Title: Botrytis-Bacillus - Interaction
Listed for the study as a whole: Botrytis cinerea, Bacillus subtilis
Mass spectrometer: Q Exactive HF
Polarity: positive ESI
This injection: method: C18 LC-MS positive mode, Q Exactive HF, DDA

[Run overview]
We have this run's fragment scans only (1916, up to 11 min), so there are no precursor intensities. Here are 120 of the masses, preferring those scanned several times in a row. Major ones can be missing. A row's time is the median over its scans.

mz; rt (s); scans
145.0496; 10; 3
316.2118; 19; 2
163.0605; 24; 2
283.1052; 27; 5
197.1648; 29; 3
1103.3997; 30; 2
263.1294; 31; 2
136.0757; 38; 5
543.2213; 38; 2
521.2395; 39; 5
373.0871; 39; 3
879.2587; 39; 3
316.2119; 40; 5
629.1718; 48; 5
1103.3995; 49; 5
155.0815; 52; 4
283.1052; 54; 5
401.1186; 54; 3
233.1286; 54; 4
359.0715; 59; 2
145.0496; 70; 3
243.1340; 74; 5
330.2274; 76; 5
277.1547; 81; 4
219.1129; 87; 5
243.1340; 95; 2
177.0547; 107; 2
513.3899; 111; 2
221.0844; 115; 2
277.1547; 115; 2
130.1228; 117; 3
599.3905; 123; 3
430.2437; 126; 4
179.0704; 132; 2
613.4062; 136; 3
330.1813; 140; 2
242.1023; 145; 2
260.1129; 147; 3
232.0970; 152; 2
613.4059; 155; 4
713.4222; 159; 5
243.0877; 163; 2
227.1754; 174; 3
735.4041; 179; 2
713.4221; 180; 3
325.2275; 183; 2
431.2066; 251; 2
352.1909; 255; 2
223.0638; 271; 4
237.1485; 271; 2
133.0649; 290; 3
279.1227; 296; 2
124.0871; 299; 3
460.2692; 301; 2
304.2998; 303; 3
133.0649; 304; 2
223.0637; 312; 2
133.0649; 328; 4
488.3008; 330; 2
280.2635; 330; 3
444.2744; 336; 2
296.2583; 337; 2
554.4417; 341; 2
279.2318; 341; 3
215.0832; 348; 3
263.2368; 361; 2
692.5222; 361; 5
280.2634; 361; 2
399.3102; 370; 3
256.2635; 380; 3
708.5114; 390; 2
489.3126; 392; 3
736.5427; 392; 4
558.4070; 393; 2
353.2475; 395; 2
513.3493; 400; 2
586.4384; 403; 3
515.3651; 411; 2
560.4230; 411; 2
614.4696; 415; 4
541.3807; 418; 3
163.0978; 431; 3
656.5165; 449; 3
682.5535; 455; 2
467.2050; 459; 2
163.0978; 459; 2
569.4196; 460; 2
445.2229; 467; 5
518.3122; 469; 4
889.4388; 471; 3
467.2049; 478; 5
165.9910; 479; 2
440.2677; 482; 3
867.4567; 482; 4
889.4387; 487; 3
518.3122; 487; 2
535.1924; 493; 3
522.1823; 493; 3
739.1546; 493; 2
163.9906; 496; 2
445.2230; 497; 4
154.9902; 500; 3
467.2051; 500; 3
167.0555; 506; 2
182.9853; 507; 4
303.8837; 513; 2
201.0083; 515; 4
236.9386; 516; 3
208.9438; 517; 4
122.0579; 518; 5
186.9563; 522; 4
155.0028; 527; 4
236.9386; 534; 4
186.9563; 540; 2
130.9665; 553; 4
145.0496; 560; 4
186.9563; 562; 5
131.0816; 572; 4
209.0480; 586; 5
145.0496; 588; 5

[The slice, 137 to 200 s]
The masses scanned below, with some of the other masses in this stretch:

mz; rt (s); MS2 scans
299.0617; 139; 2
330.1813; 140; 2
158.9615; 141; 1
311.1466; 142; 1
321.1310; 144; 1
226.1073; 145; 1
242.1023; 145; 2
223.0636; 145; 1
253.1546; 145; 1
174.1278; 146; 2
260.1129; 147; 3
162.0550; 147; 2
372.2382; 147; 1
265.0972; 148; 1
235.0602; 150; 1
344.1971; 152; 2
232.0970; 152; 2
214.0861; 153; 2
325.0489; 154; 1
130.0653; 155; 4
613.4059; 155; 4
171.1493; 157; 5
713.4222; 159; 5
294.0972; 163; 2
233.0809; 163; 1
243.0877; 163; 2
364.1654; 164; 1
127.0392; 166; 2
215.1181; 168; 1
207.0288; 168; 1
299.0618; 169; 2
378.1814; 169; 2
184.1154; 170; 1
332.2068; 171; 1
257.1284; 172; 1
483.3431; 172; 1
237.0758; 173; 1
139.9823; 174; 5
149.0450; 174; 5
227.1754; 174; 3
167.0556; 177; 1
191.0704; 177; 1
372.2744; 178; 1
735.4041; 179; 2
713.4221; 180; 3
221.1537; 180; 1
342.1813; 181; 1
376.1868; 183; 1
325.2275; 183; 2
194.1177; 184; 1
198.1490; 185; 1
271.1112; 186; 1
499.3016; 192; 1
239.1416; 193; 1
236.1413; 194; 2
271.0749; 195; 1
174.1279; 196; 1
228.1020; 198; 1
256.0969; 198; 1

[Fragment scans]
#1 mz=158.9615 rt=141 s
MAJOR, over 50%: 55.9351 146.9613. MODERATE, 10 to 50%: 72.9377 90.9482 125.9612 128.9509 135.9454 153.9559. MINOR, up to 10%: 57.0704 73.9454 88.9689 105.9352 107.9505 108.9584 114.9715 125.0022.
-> Likely salt cluster ion.

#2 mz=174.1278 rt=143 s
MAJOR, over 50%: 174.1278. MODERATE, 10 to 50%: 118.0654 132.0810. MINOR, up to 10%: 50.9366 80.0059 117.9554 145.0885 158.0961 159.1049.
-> Likely 2,2,4-Trimethyl-1,2-dihydroquinoline, CC1=CC(C)(C)Nc2ccccc21 or a close isomer (C12H15N, [M+H]+).
Ranked candidates for C12H15N [M+H]+:
  2,2,4-Trimethyl-1,2-dihydroquinoline, CC1=CC(C)(C)Nc2ccccc21 (48%)
  other (52%)
Annotated peaks:
  118.0654 C8H8N+
  132.0810 C9H10N+
  145.0885 C10H11N+•
  158.0961 C11H12N+
  159.1049 C11H13N+•
  174.1278 C12H16N+ precursor

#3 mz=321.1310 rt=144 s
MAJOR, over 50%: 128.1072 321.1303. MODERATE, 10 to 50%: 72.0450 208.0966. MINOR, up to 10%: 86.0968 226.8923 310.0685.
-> Small ions: 128.1072 C7H14NO+, 86.0968 C5H12N+, 72.0450 C3H6NO+. No confident formula. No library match.

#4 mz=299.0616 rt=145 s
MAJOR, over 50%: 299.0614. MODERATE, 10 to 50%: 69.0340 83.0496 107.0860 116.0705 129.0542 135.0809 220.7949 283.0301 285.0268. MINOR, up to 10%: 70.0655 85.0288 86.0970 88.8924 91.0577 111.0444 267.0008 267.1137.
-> Ranked ion formulas (unconfirmed): C13H16ClN2O2S+ 0.83; C12H16N2O3PS+ 0.09. Top candidate: [M+H]+ of C13H15ClN2O2S. Under C13H16ClN2O2S+: assigned product ions: 283.0301 C12H12ClN2O2S+, 135.0809 C9H11O+, 116.0705 C5H10NO2+, 111.0444 C6H7O2+, 107.0860 C8H11+, 91.0577 C4H11S+, 86.0970 C5H12N+, 85.0288 C4H5O2+, 83.0496 C5H7O+, 70.0655 C4H8N+, 69.0340 C4H5O+. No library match.

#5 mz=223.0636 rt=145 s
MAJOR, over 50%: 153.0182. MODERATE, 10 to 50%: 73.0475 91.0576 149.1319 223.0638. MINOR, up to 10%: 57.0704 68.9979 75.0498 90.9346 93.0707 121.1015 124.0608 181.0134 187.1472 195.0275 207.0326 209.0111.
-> Likely metal adduct ion. This scan alone may not settle the call.

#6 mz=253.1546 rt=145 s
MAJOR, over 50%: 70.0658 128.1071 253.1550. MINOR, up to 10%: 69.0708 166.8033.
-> Ion formula probably C13H21N2O3+.
Annotated peaks:
  69.0708 C5H9+
  70.0658 C4H8N+
  128.1071 C7H14NO+
  253.1550 C13H21N2O3+ precursor

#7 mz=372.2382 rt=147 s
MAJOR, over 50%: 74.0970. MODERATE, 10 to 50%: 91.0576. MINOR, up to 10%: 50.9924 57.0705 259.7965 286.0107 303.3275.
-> Ion formula probably C19H34NO6+. This scan alone may not settle the call.
Annotated peaks:
  57.0705 C4H9+
  74.0970 C4H12N+

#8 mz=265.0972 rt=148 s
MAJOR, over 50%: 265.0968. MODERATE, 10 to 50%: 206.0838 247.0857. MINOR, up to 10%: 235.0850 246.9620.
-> Composition C16H13N2O2+; not identified further. This scan alone may not settle the call.

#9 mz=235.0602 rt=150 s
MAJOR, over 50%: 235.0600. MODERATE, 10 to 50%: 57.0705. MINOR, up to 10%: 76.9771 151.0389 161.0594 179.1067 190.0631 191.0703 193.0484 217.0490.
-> C12H11O5+; most likely C12H10O5 as [M+H]+. No structure assigned.
Annotated peaks:
  151.0389 C8H7O3+
  161.0594 C10H9O2+
  190.0631 C11H10O3+•
  191.0703 C11H11O3+
  217.0490 C12H9O4+
  235.0600 C12H11O5+ precursor

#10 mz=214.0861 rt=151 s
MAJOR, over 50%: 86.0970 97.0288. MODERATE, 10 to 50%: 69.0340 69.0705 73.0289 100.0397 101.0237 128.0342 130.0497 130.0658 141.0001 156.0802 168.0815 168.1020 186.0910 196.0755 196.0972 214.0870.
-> Ion formula probably C13H12NO2+.

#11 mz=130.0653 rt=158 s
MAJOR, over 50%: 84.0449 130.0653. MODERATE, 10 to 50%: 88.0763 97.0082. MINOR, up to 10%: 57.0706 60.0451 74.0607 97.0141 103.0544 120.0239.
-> Ion formula probably C9H8N+.

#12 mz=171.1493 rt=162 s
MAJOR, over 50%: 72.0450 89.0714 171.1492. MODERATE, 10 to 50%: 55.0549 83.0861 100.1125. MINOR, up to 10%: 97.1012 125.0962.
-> C9H19N2O+; most likely C9H18N2O as [M+H]+. No structure assigned.
Ranked candidates for C9H18N2O [M+H]+:
  3-Cyclohexyl-1,1-dimethylurea, CN(C)C(=O)NC1CCCCC1 (28%)
  other (72%)
Annotated peaks:
  55.0549 C4H7+
  72.0450 C3H6NO+
  83.0861 C6H11+
  89.0714 C3H9N2O+
  97.1012 C7H13+
  100.1125 C6H14N+
  125.0962 C8H13O+
  171.1492 C9H19N2O+ precursor

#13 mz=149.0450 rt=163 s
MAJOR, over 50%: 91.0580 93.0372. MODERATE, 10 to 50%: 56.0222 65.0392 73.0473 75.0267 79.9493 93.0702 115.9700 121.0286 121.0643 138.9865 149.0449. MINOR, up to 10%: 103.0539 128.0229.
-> Small ions: 103.0539 C8H7+. No confident formula. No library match.

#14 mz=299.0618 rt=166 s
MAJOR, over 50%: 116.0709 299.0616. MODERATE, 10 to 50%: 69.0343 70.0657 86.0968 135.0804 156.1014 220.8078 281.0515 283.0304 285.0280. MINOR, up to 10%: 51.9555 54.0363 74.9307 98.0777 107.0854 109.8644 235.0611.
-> Ion formula probably C12H16N2O3PS+. This scan alone may not settle the call.

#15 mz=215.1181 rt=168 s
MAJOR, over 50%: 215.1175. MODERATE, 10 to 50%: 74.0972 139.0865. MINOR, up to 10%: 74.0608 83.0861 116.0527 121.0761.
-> C13H15N2O+; most likely C13H14N2O as [M+H]+. No structure assigned.
Ranked candidates for C13H14N2O [M+H]+:
  4-[(5,6-dimethylpyrazin-2-yl)methyl]phenol, Cc1ncc(Cc2ccc(O)cc2)nc1C (11%)
  Cc1cnc(C)c(Cc2ccc(O)cc2)n1 (in silico) (5%)
  other (84%)
Annotated peaks:
  74.0608 C3H8NO+
  83.0861 C6H11+
  121.0761 C7H9N2+
  139.0865 C7H11N2O+
  215.1175 C13H15N2O+ precursor

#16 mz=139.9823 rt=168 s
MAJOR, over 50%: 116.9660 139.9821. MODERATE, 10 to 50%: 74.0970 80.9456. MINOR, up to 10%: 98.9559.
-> Likely inorganic or metal-containing ion.

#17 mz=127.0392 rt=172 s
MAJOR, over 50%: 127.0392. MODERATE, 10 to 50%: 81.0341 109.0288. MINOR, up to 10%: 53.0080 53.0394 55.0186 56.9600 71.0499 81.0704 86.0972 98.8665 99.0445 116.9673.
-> Mass differences fit H2O to 109.0288, CO to 99.0445, CH2O2 to 81.0341, C2H2O3 to 53.0394. Small ions: 109.0288 C6H5O2+, 99.0445 C5H7O2+, 81.0341 C5H5O+. No confident formula. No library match.

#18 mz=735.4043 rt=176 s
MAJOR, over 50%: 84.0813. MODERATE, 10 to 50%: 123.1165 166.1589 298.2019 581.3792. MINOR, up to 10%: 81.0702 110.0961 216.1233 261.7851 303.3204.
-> Small ions: 166.1589 C11H20N+, 84.0813 C5H10N+, 81.0702 C6H9+. Commonly read as 84.0813 (lysine or pipecolate immonium), though other structures fit. No confident formula. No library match.

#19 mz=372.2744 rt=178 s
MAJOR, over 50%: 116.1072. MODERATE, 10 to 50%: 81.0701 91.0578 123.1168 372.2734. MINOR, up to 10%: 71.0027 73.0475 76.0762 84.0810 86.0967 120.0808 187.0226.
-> C20H38NO5+; most likely C20H37NO5 as [M+H]+. No structure assigned. Likely class: Fatty Acyls.
Ranked candidates for C20H37NO5 [M+H]+:
  CCOC(=O)CCCCC(=O)OC1CC(C)(C)N(CCOC)C(C)(C)C1 (in silico) (13%)
  other (87%)
Annotated peaks:
  76.0762 C3H10NO+
  81.0701 C6H9+
  84.0810 C5H10N+
  86.0967 C5H12N+
  116.1072 C6H14NO+
  120.0808 C8H10N+
  123.1168 C9H15+
  372.2734 C20H38NO5+ precursor

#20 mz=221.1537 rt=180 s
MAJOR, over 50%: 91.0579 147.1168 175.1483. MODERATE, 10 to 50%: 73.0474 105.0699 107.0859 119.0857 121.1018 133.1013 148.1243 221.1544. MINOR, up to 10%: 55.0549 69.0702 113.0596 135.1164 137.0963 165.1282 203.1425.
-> C14H21O2+; most likely C14H20O2 as [M+H]+. No structure assigned.
Annotated peaks:
  55.0549 C4H7+
  69.0702 C5H9+
  105.0699 C8H9+
  107.0859 C8H11+
  113.0596 C6H9O2+
  119.0857 C9H11+
  121.1018 C9H13+
  133.1013 C10H13+
  135.1164 C10H15+
  137.0963 C9H13O+
  147.1168 C11H15+
  148.1243 C11H16+•
  165.1282 C11H17O+
  175.1483 C13H19+
  203.1425 C14H19O+
  221.1544 C14H21O2+ precursor

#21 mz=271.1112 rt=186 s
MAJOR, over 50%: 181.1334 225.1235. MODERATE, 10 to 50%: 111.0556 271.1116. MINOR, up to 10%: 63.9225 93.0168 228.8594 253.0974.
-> Ranked ion formulas (unconfirmed): C12H19N2O3S+ 0.90. Top candidate: [M+H]+ of C12H18N2O3S. Under C12H19N2O3S+: peaks explained: 225.1235 C11H17N2O3+, 181.1334 C10H17N2O+, 111.0556 C5H7N2O+. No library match.

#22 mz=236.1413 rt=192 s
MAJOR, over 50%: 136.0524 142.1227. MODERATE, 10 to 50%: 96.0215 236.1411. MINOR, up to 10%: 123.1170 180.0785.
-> Small ions: 142.1227 C8H16NO+, 123.1170 C9H15+. No confident formula. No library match.

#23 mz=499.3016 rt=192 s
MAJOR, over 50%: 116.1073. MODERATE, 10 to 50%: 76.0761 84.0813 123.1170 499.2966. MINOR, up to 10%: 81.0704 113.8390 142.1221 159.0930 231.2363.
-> Small ions: 123.1170 C9H15+, 116.1073 C6H14NO+, 84.0813 C5H10N+, 81.0704 C6H9+, 76.0761 C3H10NO+. No confident formula. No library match.

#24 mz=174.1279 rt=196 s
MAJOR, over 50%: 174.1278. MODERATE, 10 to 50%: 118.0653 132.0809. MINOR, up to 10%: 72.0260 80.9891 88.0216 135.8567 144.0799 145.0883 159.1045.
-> Likely 2,2,4-Trimethyl-1,2-dihydroquinoline, CC1=CC(C)(C)Nc2ccccc21 (C12H15N, [M+H]+). Likely class: Quinolines and derivatives.
Ranked candidates for C12H15N [M+H]+:
  2,2,4-Trimethyl-1,2-dihydroquinoline, CC1=CC(C)(C)Nc2ccccc21 (84%)
  other (16%)
Annotated peaks:
  118.0653 C8H8N+
  132.0809 C9H10N+
  145.0883 C10H11N+•
  159.1045 C11H13N+•
  174.1278 C12H16N+ precursor

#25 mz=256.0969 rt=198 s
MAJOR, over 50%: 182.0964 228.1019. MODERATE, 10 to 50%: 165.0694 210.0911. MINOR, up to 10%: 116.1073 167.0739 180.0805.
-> C15H14NO3+; most likely C15H13NO3 as [M+H]+. No structure assigned.
Ranked candidates for C15H13NO3 [M+H]+:
  O=Cc1ccc2n1C(Cc1ccccc1)C(=O)OC2 (31%)
  other (69%)
Annotated peaks:
  165.0694 C13H9+
  180.0805 C13H10N+
  182.0964 C13H12N+
  210.0911 C14H12NO+
  228.1019 C14H14NO2+

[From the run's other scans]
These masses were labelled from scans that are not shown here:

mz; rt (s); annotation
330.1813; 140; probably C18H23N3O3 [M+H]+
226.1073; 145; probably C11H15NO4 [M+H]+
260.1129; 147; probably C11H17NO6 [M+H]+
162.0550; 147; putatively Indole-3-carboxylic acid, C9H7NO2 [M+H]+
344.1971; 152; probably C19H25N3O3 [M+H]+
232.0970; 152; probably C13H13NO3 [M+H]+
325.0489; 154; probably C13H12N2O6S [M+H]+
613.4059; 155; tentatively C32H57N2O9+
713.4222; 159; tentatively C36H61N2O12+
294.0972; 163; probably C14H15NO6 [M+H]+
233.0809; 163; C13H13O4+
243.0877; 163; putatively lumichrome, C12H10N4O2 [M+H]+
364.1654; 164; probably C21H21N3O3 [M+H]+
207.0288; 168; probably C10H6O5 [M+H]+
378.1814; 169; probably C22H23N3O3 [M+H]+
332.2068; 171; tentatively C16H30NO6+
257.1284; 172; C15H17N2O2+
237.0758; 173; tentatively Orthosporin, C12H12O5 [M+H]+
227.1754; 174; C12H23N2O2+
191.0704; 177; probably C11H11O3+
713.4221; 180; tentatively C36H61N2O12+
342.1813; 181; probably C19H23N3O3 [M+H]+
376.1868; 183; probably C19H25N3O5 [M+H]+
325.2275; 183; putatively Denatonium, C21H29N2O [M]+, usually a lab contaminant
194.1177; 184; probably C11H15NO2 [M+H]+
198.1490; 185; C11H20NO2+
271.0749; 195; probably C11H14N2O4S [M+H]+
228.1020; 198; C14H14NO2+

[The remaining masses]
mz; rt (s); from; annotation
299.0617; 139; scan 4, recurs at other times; unassigned (perhaps background, or a peak's tail)
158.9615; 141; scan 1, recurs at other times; probably a salt cluster ion (perhaps background, or a peak's tail)
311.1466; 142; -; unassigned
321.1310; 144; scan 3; unassigned
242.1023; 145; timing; probably [M+H-H2O]+ of the molecule that gives 260.1129 (C11H17NO6)
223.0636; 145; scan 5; probably a metal adduct ion
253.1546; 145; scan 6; tentatively C13H21N2O3+
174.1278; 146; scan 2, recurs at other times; likely 2,2,4-Trimethyl-1,2-dihydroquinoline or an isomer, C12H15N [M+H]+, usually a lab contaminant (perhaps background, or a peak's tail)
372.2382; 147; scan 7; tentatively C19H34NO6+
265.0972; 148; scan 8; probably C16H13N2O2+
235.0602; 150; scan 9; probably C12H10O5 [M+H]+
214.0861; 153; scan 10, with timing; probably [M+H-H2O]+ of the molecule that gives 232.0970 (C13H13NO3)
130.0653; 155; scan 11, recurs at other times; tentatively C9H8N+ (perhaps background, or a peak's tail)
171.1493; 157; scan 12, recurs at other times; probably C9H18N2O [M+H]+ (perhaps background, or a peak's tail)
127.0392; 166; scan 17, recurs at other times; unassigned (perhaps background, or a peak's tail)
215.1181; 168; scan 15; probably C13H14N2O [M+H]+
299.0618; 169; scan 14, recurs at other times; tentatively C12H16N2O3PS+ (perhaps background, or a peak's tail)
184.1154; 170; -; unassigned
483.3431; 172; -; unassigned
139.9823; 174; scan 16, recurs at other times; probably an inorganic or metal-containing ion (perhaps background, or a peak's tail)
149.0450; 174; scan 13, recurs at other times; unassigned (perhaps background, or a peak's tail)
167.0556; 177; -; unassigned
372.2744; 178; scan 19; probably C20H37NO5 [M+H]+
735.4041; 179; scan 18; unassigned
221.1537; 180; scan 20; probably C14H20O2 [M+H]+
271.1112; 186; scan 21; unassigned
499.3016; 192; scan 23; unassigned
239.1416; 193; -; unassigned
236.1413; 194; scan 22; unassigned
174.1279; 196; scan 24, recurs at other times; likely 2,2,4-Trimethyl-1,2-dihydroquinoline, C12H15N [M+H]+, usually a lab contaminant (perhaps background, or a peak's tail)
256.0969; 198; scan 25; probably C15H13NO3 [M+H]+

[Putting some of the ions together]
- At 147 s, 2 masses probably come from one molecule, C11H17NO6: 260.1129 [M+H]+ and 242.1023 [M+H-H2O]+.
- At 152 s, 2 masses probably come from one molecule, C13H13NO3: 232.0970 [M+H]+ and 214.0861 [M+H-H2O]+.